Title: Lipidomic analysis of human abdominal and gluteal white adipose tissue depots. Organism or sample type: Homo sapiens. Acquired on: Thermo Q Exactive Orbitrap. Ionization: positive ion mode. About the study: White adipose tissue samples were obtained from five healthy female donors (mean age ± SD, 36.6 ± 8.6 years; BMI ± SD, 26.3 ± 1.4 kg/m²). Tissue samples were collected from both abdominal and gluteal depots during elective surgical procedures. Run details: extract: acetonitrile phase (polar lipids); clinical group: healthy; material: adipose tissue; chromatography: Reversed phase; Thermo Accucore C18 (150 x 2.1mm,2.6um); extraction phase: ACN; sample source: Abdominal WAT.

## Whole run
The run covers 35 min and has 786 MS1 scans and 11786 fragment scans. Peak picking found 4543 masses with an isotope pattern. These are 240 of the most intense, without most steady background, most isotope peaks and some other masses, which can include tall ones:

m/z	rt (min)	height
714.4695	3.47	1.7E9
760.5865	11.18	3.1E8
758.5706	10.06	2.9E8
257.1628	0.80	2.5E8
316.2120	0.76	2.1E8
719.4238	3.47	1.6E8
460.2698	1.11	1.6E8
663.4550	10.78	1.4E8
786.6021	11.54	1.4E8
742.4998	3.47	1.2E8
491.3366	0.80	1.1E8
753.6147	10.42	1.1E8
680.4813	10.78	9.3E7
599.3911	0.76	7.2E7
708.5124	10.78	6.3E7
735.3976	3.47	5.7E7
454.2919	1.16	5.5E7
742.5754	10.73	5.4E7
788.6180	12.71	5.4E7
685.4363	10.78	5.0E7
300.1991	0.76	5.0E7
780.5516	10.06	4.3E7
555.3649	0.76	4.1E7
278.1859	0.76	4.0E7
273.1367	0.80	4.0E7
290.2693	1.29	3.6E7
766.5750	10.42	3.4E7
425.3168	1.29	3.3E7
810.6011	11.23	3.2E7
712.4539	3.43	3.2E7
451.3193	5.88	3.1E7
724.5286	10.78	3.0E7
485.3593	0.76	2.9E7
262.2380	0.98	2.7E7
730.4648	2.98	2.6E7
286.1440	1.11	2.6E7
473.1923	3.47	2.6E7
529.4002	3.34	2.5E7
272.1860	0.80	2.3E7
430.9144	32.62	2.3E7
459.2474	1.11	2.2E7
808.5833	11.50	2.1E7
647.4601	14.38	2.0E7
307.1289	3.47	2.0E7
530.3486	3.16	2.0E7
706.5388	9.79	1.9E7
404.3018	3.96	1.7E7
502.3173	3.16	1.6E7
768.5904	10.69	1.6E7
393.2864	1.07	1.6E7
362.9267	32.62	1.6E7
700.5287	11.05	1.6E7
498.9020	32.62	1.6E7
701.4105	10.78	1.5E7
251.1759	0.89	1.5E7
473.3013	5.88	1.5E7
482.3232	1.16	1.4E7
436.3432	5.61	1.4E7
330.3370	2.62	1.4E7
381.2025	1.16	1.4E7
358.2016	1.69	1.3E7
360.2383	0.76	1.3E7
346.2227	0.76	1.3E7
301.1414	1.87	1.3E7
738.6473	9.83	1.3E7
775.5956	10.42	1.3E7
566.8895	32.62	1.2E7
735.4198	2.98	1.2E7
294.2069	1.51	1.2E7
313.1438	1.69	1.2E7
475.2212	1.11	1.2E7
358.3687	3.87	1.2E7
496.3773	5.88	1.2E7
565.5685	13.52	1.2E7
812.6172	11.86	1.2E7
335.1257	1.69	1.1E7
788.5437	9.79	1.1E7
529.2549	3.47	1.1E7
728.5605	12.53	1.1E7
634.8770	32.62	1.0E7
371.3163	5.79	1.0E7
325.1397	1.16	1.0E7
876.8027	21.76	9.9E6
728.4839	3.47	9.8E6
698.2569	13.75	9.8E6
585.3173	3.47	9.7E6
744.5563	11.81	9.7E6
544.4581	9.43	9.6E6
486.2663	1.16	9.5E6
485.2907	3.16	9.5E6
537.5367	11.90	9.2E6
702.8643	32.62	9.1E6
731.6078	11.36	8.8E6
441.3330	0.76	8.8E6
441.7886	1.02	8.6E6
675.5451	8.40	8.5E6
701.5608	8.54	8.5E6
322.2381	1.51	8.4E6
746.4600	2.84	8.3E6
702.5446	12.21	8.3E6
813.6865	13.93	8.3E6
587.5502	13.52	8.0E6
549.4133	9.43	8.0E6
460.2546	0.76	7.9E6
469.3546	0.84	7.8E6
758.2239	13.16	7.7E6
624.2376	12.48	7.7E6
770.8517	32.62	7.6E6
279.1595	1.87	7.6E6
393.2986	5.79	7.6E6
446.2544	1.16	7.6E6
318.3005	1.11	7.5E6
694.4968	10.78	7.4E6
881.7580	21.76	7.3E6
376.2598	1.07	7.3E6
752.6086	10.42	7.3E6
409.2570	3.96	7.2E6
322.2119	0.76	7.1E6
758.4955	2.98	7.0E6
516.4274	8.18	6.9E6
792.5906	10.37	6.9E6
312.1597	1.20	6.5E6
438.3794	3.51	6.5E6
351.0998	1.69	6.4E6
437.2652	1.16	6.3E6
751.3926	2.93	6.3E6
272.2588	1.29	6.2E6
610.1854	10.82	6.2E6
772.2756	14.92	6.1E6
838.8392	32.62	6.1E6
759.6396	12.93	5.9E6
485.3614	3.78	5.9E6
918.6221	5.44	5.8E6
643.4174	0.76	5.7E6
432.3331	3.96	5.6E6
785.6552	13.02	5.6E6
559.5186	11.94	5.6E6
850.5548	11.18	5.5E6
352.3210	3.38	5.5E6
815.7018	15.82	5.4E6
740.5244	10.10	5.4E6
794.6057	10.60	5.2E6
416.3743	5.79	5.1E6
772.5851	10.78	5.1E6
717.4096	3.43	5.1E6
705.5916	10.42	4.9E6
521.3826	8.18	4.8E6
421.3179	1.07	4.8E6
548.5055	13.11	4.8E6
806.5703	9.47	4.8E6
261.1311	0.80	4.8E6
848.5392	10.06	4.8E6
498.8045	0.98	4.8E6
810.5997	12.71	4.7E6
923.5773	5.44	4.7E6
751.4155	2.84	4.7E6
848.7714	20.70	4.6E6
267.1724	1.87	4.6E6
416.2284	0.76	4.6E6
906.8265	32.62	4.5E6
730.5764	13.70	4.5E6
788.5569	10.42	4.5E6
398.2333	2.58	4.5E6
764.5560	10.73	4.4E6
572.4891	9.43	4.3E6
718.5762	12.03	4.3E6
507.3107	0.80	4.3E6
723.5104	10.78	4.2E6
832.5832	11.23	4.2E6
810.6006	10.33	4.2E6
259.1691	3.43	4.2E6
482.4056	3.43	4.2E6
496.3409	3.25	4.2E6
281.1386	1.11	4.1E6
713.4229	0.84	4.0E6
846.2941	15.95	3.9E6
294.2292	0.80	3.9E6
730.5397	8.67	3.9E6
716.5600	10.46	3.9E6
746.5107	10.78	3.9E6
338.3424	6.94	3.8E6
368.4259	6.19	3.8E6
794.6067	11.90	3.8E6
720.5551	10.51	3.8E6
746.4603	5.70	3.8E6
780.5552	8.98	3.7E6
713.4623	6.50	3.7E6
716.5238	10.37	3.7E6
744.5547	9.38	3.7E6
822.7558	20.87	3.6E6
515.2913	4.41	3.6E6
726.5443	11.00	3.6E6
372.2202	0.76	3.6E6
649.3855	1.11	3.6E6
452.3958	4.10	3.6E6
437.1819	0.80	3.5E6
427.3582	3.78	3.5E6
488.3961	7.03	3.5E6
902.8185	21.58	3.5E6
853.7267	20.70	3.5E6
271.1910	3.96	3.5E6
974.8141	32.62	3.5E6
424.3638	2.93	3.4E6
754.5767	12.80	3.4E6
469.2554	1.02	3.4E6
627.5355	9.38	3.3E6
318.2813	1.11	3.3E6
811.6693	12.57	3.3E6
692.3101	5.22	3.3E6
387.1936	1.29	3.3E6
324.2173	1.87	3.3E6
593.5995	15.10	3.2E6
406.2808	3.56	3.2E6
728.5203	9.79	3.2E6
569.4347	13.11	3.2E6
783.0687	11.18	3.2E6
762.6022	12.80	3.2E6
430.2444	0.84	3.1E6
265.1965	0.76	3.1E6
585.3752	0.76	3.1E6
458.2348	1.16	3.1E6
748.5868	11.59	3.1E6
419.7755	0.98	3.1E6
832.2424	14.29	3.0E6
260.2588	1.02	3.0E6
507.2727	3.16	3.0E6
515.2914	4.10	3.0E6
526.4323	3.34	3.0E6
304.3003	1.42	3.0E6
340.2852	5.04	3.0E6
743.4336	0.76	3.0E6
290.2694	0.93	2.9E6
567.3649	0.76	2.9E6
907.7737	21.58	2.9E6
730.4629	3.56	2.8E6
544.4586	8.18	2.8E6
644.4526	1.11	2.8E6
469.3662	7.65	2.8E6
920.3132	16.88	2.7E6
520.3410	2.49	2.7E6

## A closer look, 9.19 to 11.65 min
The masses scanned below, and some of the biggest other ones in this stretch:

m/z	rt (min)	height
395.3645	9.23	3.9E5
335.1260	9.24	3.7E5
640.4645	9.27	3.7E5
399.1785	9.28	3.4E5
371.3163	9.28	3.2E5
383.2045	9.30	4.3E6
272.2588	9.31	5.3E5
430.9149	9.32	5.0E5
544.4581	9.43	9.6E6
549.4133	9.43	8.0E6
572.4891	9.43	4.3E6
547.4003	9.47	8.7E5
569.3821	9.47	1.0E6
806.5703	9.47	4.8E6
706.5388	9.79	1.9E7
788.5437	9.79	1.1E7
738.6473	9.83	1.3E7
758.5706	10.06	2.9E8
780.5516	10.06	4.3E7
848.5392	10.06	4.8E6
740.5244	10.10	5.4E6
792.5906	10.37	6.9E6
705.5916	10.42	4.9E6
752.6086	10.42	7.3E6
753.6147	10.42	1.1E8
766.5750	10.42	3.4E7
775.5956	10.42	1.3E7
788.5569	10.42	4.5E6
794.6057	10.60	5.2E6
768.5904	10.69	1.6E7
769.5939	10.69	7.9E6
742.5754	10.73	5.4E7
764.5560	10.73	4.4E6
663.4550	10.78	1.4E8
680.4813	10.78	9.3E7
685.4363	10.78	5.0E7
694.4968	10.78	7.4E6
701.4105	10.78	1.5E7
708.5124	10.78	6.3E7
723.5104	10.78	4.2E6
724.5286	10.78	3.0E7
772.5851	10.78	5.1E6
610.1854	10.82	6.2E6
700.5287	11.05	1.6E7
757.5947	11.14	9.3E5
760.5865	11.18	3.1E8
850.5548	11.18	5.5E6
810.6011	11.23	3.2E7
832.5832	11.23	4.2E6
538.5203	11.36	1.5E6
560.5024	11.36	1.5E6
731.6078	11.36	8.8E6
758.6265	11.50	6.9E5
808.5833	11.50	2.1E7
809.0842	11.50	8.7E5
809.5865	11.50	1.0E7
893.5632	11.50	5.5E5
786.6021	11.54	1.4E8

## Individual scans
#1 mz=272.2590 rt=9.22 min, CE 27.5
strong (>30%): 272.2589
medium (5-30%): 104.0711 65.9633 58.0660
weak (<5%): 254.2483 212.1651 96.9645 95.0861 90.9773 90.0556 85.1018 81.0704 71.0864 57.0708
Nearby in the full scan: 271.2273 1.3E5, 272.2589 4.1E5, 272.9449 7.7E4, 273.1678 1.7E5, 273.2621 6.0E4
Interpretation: Tentatively 2-(Dodecyldimethylammonio)acetate, CCCCCCCCCCCC[N+](C)(C)CC(=O)[O-] or a related isomer (C16H33NO2, [M+H]+). Estimated probability 0.68. Likely class: Carboxylic acids and derivatives.
Assigned peaks: 57.0708: C4H9+ | 58.0660: C3H8N+ | 71.0864: C5H11+ | 81.0704: C6H9+ | 85.1018: C6H13+ loss of C10H21NO2 | 90.0556: C3H8NO2+ loss of C13H26 | 95.0861: C7H11+ | 104.0711: C4H10NO2+ loss of C12H24 | 254.2483: C16H32NO+ loss of H2O | 272.2589: C16H34NO2+ (precursor)

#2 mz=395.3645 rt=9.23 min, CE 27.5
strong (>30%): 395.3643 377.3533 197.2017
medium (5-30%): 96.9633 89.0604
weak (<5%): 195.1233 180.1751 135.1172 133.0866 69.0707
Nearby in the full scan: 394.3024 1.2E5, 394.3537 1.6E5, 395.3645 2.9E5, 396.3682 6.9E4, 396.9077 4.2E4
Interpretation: Ion formula probably C24H47N2O2+. Estimated probability 0.78.
Assigned peaks: 69.0707: C5H9+ | 135.1172: C10H15+ | 180.1751: C12H22N+ | 197.2017: C12H25N2+ loss of C12H22O2 | 377.3533: C24H45N2O+ loss of H2O | 395.3643: C24H47N2O2+ (precursor)
Candidates for C24H46N2O2 [M+H]+, with the chance of each: 1,14-diazacyclohexacosane-2,15-dione, O=C1CCCCCCCCCCCNC(=O)CCCCCCCCCCCN1 0.35 | other 0.65

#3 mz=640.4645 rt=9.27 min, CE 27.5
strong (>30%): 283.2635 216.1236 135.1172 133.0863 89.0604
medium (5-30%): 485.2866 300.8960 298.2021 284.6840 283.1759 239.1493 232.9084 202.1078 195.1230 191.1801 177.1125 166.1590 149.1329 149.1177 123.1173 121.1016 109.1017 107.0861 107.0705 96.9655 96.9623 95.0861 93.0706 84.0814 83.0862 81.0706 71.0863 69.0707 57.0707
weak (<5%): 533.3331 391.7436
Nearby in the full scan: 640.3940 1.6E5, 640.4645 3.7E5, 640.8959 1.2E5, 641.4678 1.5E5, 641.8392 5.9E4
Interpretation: Ion formula probably C32H66NO11+. This spectrum alone may not be enough to confirm it. Estimated probability 0.79.
Assigned peaks: 57.0707: C4H9+ | 69.0707: C5H9+ | 71.0863: C5H11+ | 81.0706: C6H9+ | 83.0862: C6H11+ | 89.0604: C4H9O2+ | 93.0706: C7H9+ | 95.0861: C7H11+ | 107.0705: C4H11O3+ | 107.0861: C8H11+ | 109.1017: C8H13+ | 121.1016: C9H13+ | 123.1173: C9H15+ | 133.0863: C6H13O3+ | 135.1172: C10H15+ | 149.1177: C7H17O3+ | 149.1329: C11H17+ | 166.1590: C11H20N+ | 177.1125: C8H17O4+ | 191.1801: C14H23+ | 195.1230: C8H19O5+ | 202.1078: C9H16NO4+ | 216.1236: C10H18NO4+ | 239.1493: C10H23O6+ | 283.1759: C12H27O7+ | 283.2635: C18H35O2+ | 298.2021: C16H28NO4+

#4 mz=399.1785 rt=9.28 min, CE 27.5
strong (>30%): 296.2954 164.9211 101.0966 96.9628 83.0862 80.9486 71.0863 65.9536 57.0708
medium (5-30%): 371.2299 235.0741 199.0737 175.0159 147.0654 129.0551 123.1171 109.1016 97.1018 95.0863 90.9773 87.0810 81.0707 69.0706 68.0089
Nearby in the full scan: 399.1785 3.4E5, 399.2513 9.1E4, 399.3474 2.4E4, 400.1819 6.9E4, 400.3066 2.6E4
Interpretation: Ion formula C18H32KO7+; adduct and structure open. Estimated probability 0.97. Likely class: Carboxylic acids and derivatives. This ion alone may not settle the call.
Assigned peaks: 57.0708: C4H9+ | 69.0706: C5H9+ | 71.0863: C5H11+ | 81.0707: C6H9+ | 83.0862: C6H11+ | 87.0810: C5H11O+ | 95.0863: C7H11+ | 97.1018: C7H13+ | 101.0966: C6H13O+ | 109.1016: C8H13+ | 123.1171: C9H15+ | 129.0551: C6H9O3+ | 147.0654: C6H11O4+ | 175.0159: C8H8KO2+ | 199.0737: C8H16KO3+ | 235.0741: C11H16KO3+ loss of C7H16O4

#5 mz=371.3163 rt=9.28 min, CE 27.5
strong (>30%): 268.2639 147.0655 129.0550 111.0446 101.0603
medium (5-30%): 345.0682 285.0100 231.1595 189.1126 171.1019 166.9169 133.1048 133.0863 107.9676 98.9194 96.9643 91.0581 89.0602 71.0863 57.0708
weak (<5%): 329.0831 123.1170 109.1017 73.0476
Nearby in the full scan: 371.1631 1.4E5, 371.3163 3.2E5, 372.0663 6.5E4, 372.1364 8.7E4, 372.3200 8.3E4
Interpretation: [M+H]+ of C22H42O4; best candidate, uncertain: Di(2-ethylhexyl) adipate, CCCCC(CC)COC(=O)CCCCC(=O)OCC(CC)CCCC. Estimated probability 0.67. Likely class: Fatty Acyls.
Assigned peaks: 57.0708: C4H9+ | 71.0863: C5H11+ | 101.0603: C5H9O2+ | 109.1017: C8H13+ | 111.0446: C6H7O2+ | 123.1170: C9H15+ | 129.0550: C6H9O3+ | 147.0655: C6H11O4+ | 171.1019: C9H15O3+ | 189.1126: C9H17O4+ loss of C13H26 | 231.1595: C12H23O4+ loss of C10H20
Candidates for C22H42O4 [M+H]+, with the chance of each: Di(2-ethylhexyl) adipate, CCCCC(CC)COC(=O)CCCCC(=O)OCC(CC)CCCC 0.67 | Dioctyl adipate, CCCCCCCCOC(=O)CCCCC(=O)OCCCCCCCC 0.08 | other 0.25

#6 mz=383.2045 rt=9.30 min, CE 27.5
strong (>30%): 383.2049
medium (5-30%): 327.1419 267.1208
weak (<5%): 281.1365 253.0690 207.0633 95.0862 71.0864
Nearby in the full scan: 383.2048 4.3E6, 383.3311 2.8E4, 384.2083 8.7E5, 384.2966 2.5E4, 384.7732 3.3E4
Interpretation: [M+Na]+ of C18H32O7, probably Tributyl citrate, CCCCOC(=O)CC(O)(CC(=O)OCCCC)C(=O)OCCCC. Estimated probability 0.89. Likely class: Carboxylic acids and derivatives.
Assigned peaks: 71.0864: C5H11+ | 95.0862: C7H11+ | 207.0633: C9H12NaO4+ loss of C9H20O3 | 253.0690: C10H14NaO6+ loss of C8H18O | 267.1208: C12H20NaO5+ loss of C6H12O2 | 281.1365: C13H22NaO5+ loss of C5H10O2 | 327.1419: C14H24NaO7+ loss of C4H8 | 383.2049: C18H32NaO7+ (precursor)
Candidates for C18H32O7 [M+Na]+, with the chance of each: Tributyl citrate, CCCCOC(=O)CC(O)(CC(=O)OCCCC)C(=O)OCCCC 0.89 | tris(2-methylpropyl) 2-hydroxypropane-1,2,3-tricarboxylate, CC(C)COC(=O)CC(O)(CC(=O)OCC(C)C)C(=O)OCC(C)C 0.06 | other 0.05

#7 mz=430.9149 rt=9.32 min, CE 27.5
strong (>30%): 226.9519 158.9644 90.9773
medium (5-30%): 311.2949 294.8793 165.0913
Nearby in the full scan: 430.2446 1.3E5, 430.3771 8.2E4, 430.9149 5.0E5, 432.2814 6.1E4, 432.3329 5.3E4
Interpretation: Reads as salt cluster ion. Estimated probability 0.84.

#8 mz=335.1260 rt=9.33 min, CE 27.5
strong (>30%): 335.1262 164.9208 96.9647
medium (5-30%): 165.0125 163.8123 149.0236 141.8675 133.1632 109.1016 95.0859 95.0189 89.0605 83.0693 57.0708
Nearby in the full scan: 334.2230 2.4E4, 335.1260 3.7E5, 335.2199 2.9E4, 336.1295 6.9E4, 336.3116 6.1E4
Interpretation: Ion formula C19H20NaO4+; adduct and structure open. This ion alone may not settle the call. Much of the strong signal is not assigned to this ion.

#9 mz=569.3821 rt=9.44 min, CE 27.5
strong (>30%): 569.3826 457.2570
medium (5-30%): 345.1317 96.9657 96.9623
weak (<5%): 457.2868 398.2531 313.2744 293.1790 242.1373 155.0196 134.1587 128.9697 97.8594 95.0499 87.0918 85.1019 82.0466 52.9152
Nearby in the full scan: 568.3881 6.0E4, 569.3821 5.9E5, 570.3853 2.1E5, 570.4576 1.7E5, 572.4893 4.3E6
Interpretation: C33H54NaO6+; most likely C33H54O6 as [M+Na]+. No structure assigned. Estimated probability 0.93. Likely class: Benzene and substituted derivatives. This scan alone may not settle the call.
Assigned peaks: 85.1019: C6H13+ | 95.0499: C6H7O+ | 313.2744: C19H37O3+ | 345.1317: C17H22NaO6+ | 457.2570: C25H38NaO6+ loss of C8H16 | 569.3826: C33H54NaO6+ (precursor)
Candidates for C33H54O6 [M+Na]+, with the chance of each: Tris(2-ethylhexyl)trimellitate, CCCCC(CC)COC(=O)c1ccc(C(=O)OCC(CC)CCCC)c(C(=O)OCC(CC)CCCC)c1 0.17 | trioctyl benzene-1,2,4-tricarboxylate, CCCCCCCCOC(=O)c1ccc(C(=O)OCCCCCCCC)c(C(=O)OCCCCCCCC)c1 0.16 | trioctan-2-yl benzene-1,2,4-tricarboxylate, CCCCCCC(C)OC(=O)c1ccc(C(=O)OC(C)CCCCCC)c(C(=O)OC(C)CCCCCC)c1 0.07 | tris(6-methylheptyl) benzene-1,2,4-tricarboxylate, CC(C)CCCCCOC(=O)c1ccc(C(=O)OCCCCCC(C)C)c(C(=O)OCCCCCC(C)C)c1 0.06 | other 0.54

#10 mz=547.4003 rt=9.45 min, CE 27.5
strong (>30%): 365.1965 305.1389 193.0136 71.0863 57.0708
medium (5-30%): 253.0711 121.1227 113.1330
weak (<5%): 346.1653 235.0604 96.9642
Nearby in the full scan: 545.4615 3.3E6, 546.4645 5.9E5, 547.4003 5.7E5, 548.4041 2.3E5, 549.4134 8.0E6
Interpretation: Comes out with scan 9, and together they fit one molecule, C33H54O6, as [M+Na]+ there and [M+H]+ here. [M+H]+ of C33H54O6; probably Tris(2-ethylhexyl)trimellitate, CCCCC(CC)COC(=O)c1ccc(C(=O)OCC(CC)CCCC)c(C(=O)OCC(CC)CCCC)c1 or a near isomer. Estimated probability 0.84. Likely class: Benzene and substituted derivatives.
Assigned peaks: 57.0708: C4H9+ | 71.0863: C5H11+ | 113.1330: C8H17+ | 193.0136: C9H5O5+ | 235.0604: C12H11O5+ | 253.0711: C12H13O6+ | 305.1389: C17H21O5+ | 365.1965: C20H29O6+ loss of C13H26
Candidates for C33H54O6 [M+H]+, with the chance of each: Tris(2-ethylhexyl)trimellitate, CCCCC(CC)COC(=O)c1ccc(C(=O)OCC(CC)CCCC)c(C(=O)OCC(CC)CCCC)c1 0.35 | trioctyl benzene-1,2,4-tricarboxylate, CCCCCCCCOC(=O)c1ccc(C(=O)OCCCCCCCC)c(C(=O)OCCCCCCCC)c1 0.17 | tris(6-methylheptyl) benzene-1,2,4-tricarboxylate, CC(C)CCCCCOC(=O)c1ccc(C(=O)OCCCCCC(C)C)c(C(=O)OCCCCCC(C)C)c1 0.12 | tris(6-methylheptyl) benzene-1,3,5-tricarboxylate, CC(C)CCCCCOC(=O)c1cc(C(=O)OCCCCCC(C)C)cc(C(=O)OCCCCCC(C)C)c1 0.04 | other 0.32

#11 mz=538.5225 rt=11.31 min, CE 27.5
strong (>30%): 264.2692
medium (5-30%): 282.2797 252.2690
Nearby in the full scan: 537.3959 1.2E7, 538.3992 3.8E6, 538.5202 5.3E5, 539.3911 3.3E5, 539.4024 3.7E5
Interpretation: Probably Cer 34:1;O2, C34H67NO3, as [M+H]+. Estimated probability 0.77. The spectrum may be mixed.
Assigned peaks: 252.2690: C17H34N+ | 264.2692: C18H34N+ | 282.2797: C18H36NO+

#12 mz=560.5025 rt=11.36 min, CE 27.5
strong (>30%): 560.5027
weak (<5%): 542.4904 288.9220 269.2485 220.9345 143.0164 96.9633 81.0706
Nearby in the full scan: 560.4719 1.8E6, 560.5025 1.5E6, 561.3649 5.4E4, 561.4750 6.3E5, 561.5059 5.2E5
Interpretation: Elutes with scan 11, and the two masses fit one molecule, C34H67NO3, as [M+H]+ there and [M+Na]+ here. That would make the ion C34H67NNaO3+.

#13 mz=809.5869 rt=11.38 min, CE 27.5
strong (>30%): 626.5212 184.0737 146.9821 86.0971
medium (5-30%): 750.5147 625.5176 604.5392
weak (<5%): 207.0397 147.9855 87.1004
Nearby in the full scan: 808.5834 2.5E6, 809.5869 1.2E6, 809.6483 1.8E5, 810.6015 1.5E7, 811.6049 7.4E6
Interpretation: Tentatively the lipid PC 36:2 (C44H84NO8P, [M+Na]+). The selected precursor is its M+1 isotope peak. Estimated probability 0.65.

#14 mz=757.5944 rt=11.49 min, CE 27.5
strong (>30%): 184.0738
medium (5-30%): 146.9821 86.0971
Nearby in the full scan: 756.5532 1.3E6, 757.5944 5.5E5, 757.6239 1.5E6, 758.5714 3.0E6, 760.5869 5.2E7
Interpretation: Ion formula probably C43H83NO7P+. The spectrum may be mixed.

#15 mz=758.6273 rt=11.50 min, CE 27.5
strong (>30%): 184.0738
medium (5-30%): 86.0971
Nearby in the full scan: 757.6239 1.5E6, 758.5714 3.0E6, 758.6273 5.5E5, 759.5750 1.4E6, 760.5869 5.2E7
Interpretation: Lipid SM 38:2;O2 (C43H85N2O6P, [M+H]+); chains and positions are not fixed. The selected precursor is its M+1 isotope peak. Estimated probability 0.93. The spectrum may be mixed.

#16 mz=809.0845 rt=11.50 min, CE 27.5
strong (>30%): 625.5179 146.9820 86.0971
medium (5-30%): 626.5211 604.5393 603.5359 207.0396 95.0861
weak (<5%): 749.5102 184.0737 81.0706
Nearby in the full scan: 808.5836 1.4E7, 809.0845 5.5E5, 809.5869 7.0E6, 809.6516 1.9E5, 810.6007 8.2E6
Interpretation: Fragments with one fitting formula: 95.0861 C7H11+, 86.0971 C5H12N+. No confident formula. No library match.

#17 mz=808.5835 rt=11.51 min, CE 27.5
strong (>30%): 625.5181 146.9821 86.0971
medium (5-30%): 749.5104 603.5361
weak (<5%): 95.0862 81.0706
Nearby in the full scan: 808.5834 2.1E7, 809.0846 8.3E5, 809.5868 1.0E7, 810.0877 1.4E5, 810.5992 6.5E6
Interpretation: Ion formula probably C44H84NNaO8P+. Estimated probability 0.77. Likely class: Glycerophospholipids.
Assigned peaks: 81.0706: C6H9+ | 86.0971: C5H12N+ | 95.0862: C7H11+ | 146.9821: C2H5NaO4P+ | 749.5104: C41H75NaO8P+ loss of C3H9N

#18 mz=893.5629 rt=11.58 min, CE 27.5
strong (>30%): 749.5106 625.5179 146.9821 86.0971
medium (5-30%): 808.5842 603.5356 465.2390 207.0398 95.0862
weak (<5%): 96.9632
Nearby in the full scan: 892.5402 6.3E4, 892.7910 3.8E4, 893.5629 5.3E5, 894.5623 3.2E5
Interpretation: Fragments with one fitting formula: 95.0862 C7H11+, 86.0971 C5H12N+. Possible markers: 86.0971 (leucine or isoleucine immonium). No confident formula. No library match.

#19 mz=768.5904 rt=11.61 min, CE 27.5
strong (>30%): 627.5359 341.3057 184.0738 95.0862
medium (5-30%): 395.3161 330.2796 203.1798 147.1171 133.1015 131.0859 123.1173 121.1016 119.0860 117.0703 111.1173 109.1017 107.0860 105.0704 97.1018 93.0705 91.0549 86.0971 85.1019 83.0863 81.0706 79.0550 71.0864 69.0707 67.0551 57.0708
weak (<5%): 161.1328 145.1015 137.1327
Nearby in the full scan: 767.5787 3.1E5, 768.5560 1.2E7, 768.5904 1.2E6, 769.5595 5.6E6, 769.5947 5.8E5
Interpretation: Ion formula probably C44H83NO7P+. Estimated probability 0.83. Likely class: Glycerophospholipids. This scan alone may not settle the call. The spectrum may be mixed.
Assigned peaks: 57.0708: C4H9+ | 67.0551: C5H7+ | 69.0707: C5H9+ | 71.0864: C5H11+ | 79.0550: C6H7+ | 81.0706: C6H9+ | 83.0863: C6H11+ | 85.1019: C6H13+ | 86.0971: C5H12N+ | 91.0549: C7H7+ | 93.0705: C7H9+ | 95.0862: C7H11+ | 97.1018: C7H13+ | 105.0704: C8H9+ | 107.0860: C8H11+ | 109.1017: C8H13+ | 111.1173: C8H15+ | 117.0703: C9H9+ | 119.0860: C9H11+ | 121.1016: C9H13+ | 123.1173: C9H15+ | 131.0859: C10H11+ | 133.1015: C10H13+ | 137.1327: C10H17+ | 145.1015: C11H13+ | 147.1171: C11H15+ | 161.1328: C12H17+ | 184.0738: C5H15NO4P+ | 203.1798: C15H23+ | 330.2796: C22H36NO+ | 341.3057: C21H41O3+ | 395.3161: C24H43O4+ | 627.5359: C41H71O4+

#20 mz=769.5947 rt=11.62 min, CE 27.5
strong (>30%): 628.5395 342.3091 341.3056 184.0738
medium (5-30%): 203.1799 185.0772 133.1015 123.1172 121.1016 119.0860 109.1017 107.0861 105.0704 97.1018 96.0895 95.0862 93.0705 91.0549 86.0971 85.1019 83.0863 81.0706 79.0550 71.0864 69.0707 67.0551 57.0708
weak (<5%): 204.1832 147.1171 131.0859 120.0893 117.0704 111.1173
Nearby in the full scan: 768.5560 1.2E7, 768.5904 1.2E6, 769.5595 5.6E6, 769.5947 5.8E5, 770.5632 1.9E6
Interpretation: Probably PC O-36:4, C44H82NO7P, as [M+H]+. The selected precursor is its M+1 isotope peak. Estimated probability 0.79. The spectrum may be mixed.

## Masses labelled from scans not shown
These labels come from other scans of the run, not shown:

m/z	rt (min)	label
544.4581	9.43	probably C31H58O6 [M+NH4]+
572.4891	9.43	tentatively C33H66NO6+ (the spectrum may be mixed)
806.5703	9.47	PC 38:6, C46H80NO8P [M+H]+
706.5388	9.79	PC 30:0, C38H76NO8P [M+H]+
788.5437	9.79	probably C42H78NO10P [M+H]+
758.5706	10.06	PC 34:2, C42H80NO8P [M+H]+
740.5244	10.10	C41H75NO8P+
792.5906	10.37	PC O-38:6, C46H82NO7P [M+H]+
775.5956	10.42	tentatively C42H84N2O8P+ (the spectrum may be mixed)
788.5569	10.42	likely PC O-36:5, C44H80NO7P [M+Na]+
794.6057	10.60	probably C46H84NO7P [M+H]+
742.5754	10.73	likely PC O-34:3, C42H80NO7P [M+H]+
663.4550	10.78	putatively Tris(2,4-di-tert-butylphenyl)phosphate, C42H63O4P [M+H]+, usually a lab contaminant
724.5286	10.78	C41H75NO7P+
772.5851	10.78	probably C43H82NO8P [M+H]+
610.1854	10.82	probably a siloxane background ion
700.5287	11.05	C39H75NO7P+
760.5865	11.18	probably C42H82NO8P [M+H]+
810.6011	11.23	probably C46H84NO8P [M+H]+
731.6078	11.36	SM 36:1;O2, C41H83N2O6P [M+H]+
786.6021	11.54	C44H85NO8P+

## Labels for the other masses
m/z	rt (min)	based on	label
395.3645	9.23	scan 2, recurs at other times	tentatively C24H47N2O2+ (perhaps background, or a peak's tail)
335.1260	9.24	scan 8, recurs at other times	probably C19H20NaO4+ (the spectrum may be mixed) (perhaps background, or a peak's tail)
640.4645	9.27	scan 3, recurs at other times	tentatively C32H66NO11+ (perhaps background, or a peak's tail)
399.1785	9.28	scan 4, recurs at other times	probably C18H32KO7+ (perhaps background, or a peak's tail)
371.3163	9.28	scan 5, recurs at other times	tentatively Di(2-ethylhexyl) adipate, C22H42O4 [M+H]+, usually a lab contaminant (perhaps background, or a peak's tail)
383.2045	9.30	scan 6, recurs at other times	likely Tributyl citrate, C18H32O7 [M+Na]+, usually a lab contaminant (perhaps background, or a peak's tail)
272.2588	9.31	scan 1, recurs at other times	tentatively 2-(Dodecyldimethylammonio)acetate or an isomer, C16H33NO2 [M+H]+, usually a lab contaminant (perhaps background, or a peak's tail)
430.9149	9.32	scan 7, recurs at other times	probably a salt cluster ion (perhaps background, or a peak's tail)
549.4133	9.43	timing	probably [M+Na]+ of the molecule that gives 544.4581 (C31H58O6)
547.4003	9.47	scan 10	likely Tris(2-ethylhexyl)trimellitate or an isomer, C33H54O6 [M+H]+, usually a lab contaminant
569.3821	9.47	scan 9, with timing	probably [M+Na]+ of the molecule that gives 547.4003 (likely Tris(2-ethylhexyl)trimellitate or an isomer), usually a lab contaminant
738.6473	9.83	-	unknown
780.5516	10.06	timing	probably [M+Na]+ of the molecule that gives 758.5706 (PC 34:2)
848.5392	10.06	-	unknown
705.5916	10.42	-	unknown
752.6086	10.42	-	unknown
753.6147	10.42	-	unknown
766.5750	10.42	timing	probably [M+H]+ of the molecule that gives 788.5569 (likely PC O-36:5)
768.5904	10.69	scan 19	tentatively C44H83NO7P+ (the spectrum may be mixed)
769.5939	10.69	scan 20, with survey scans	probably an isotope peak of 768.5904
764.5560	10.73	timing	probably [M+Na]+ of the molecule that gives 742.5754 (likely PC O-34:3)
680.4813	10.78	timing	probably [M+NH4]+ of the molecule that gives 663.4550 (putatively Tris(2,4-di-tert-butylphenyl)phosphate), usually a lab contaminant
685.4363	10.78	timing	probably [M+Na]+ of the molecule that gives 663.4550 (putatively Tris(2,4-di-tert-butylphenyl)phosphate), usually a lab contaminant
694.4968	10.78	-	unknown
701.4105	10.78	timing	probably [M+K]+ of the molecule that gives 663.4550 (putatively Tris(2,4-di-tert-butylphenyl)phosphate), usually a lab contaminant
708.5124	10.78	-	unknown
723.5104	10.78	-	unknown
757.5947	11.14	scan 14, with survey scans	probably an isotope peak of 756.5914
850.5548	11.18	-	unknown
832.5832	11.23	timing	probably [M+Na]+ of the molecule that gives 810.6011 (C46H84NO8P)
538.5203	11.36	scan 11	likely Cer 34:1;O2, C34H67NO3 [M+H]+ (the spectrum may be mixed)
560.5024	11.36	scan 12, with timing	probably [M+Na]+ of the molecule that gives 538.5203 (likely Cer 34:1;O2)
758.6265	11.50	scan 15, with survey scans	probably an isotope peak of 757.6238
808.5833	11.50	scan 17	tentatively C44H84NNaO8P+
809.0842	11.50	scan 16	unknown
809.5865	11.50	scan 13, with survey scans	probably an isotope peak of 808.5833
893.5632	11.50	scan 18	unknown

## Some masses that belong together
- At 9.43 min, 2 masses probably come from one molecule, C31H58O6: 544.4581 [M+NH4]+ and 549.4133 [M+Na]+.
- At 9.47 min, 2 masses probably come from one molecule, likely Tris(2-ethylhexyl)trimellitate or an isomer (C33H54O6), usually a lab contaminant: 547.4003 [M+H]+ and 569.3821 [M+Na]+.
- At 10.06 min, 2 masses probably come from one molecule, PC 34:2 (C42H80NO8P): 758.5706 [M+H]+ and 780.5516 [M+Na]+.
- At 10.42 min, 2 masses probably come from one molecule, likely PC O-36:5 (C44H80NO7P): 788.5569 [M+Na]+ and 766.5750 [M+H]+.
- At 10.73 min, 2 masses probably come from one molecule, likely PC O-34:3 (C42H80NO7P): 742.5754 [M+H]+ and 764.5560 [M+Na]+.
- At 10.78 min, 4 masses probably come from one molecule, putatively Tris(2,4-di-tert-butylphenyl)phosphate (C42H63O4P), usually a lab contaminant: 663.4550 [M+H]+, 685.4363 [M+Na]+, 680.4813 [M+NH4]+ and 701.4105 [M+K]+.
- At 11.23 min, 2 masses probably come from one molecule, C46H84NO8P: 810.6011 [M+H]+ and 832.5832 [M+Na]+.
- At 11.36 min, 2 masses probably come from one molecule, likely Cer 34:1;O2 (C34H67NO3): 538.5203 [M+H]+ and 560.5024 [M+Na]+.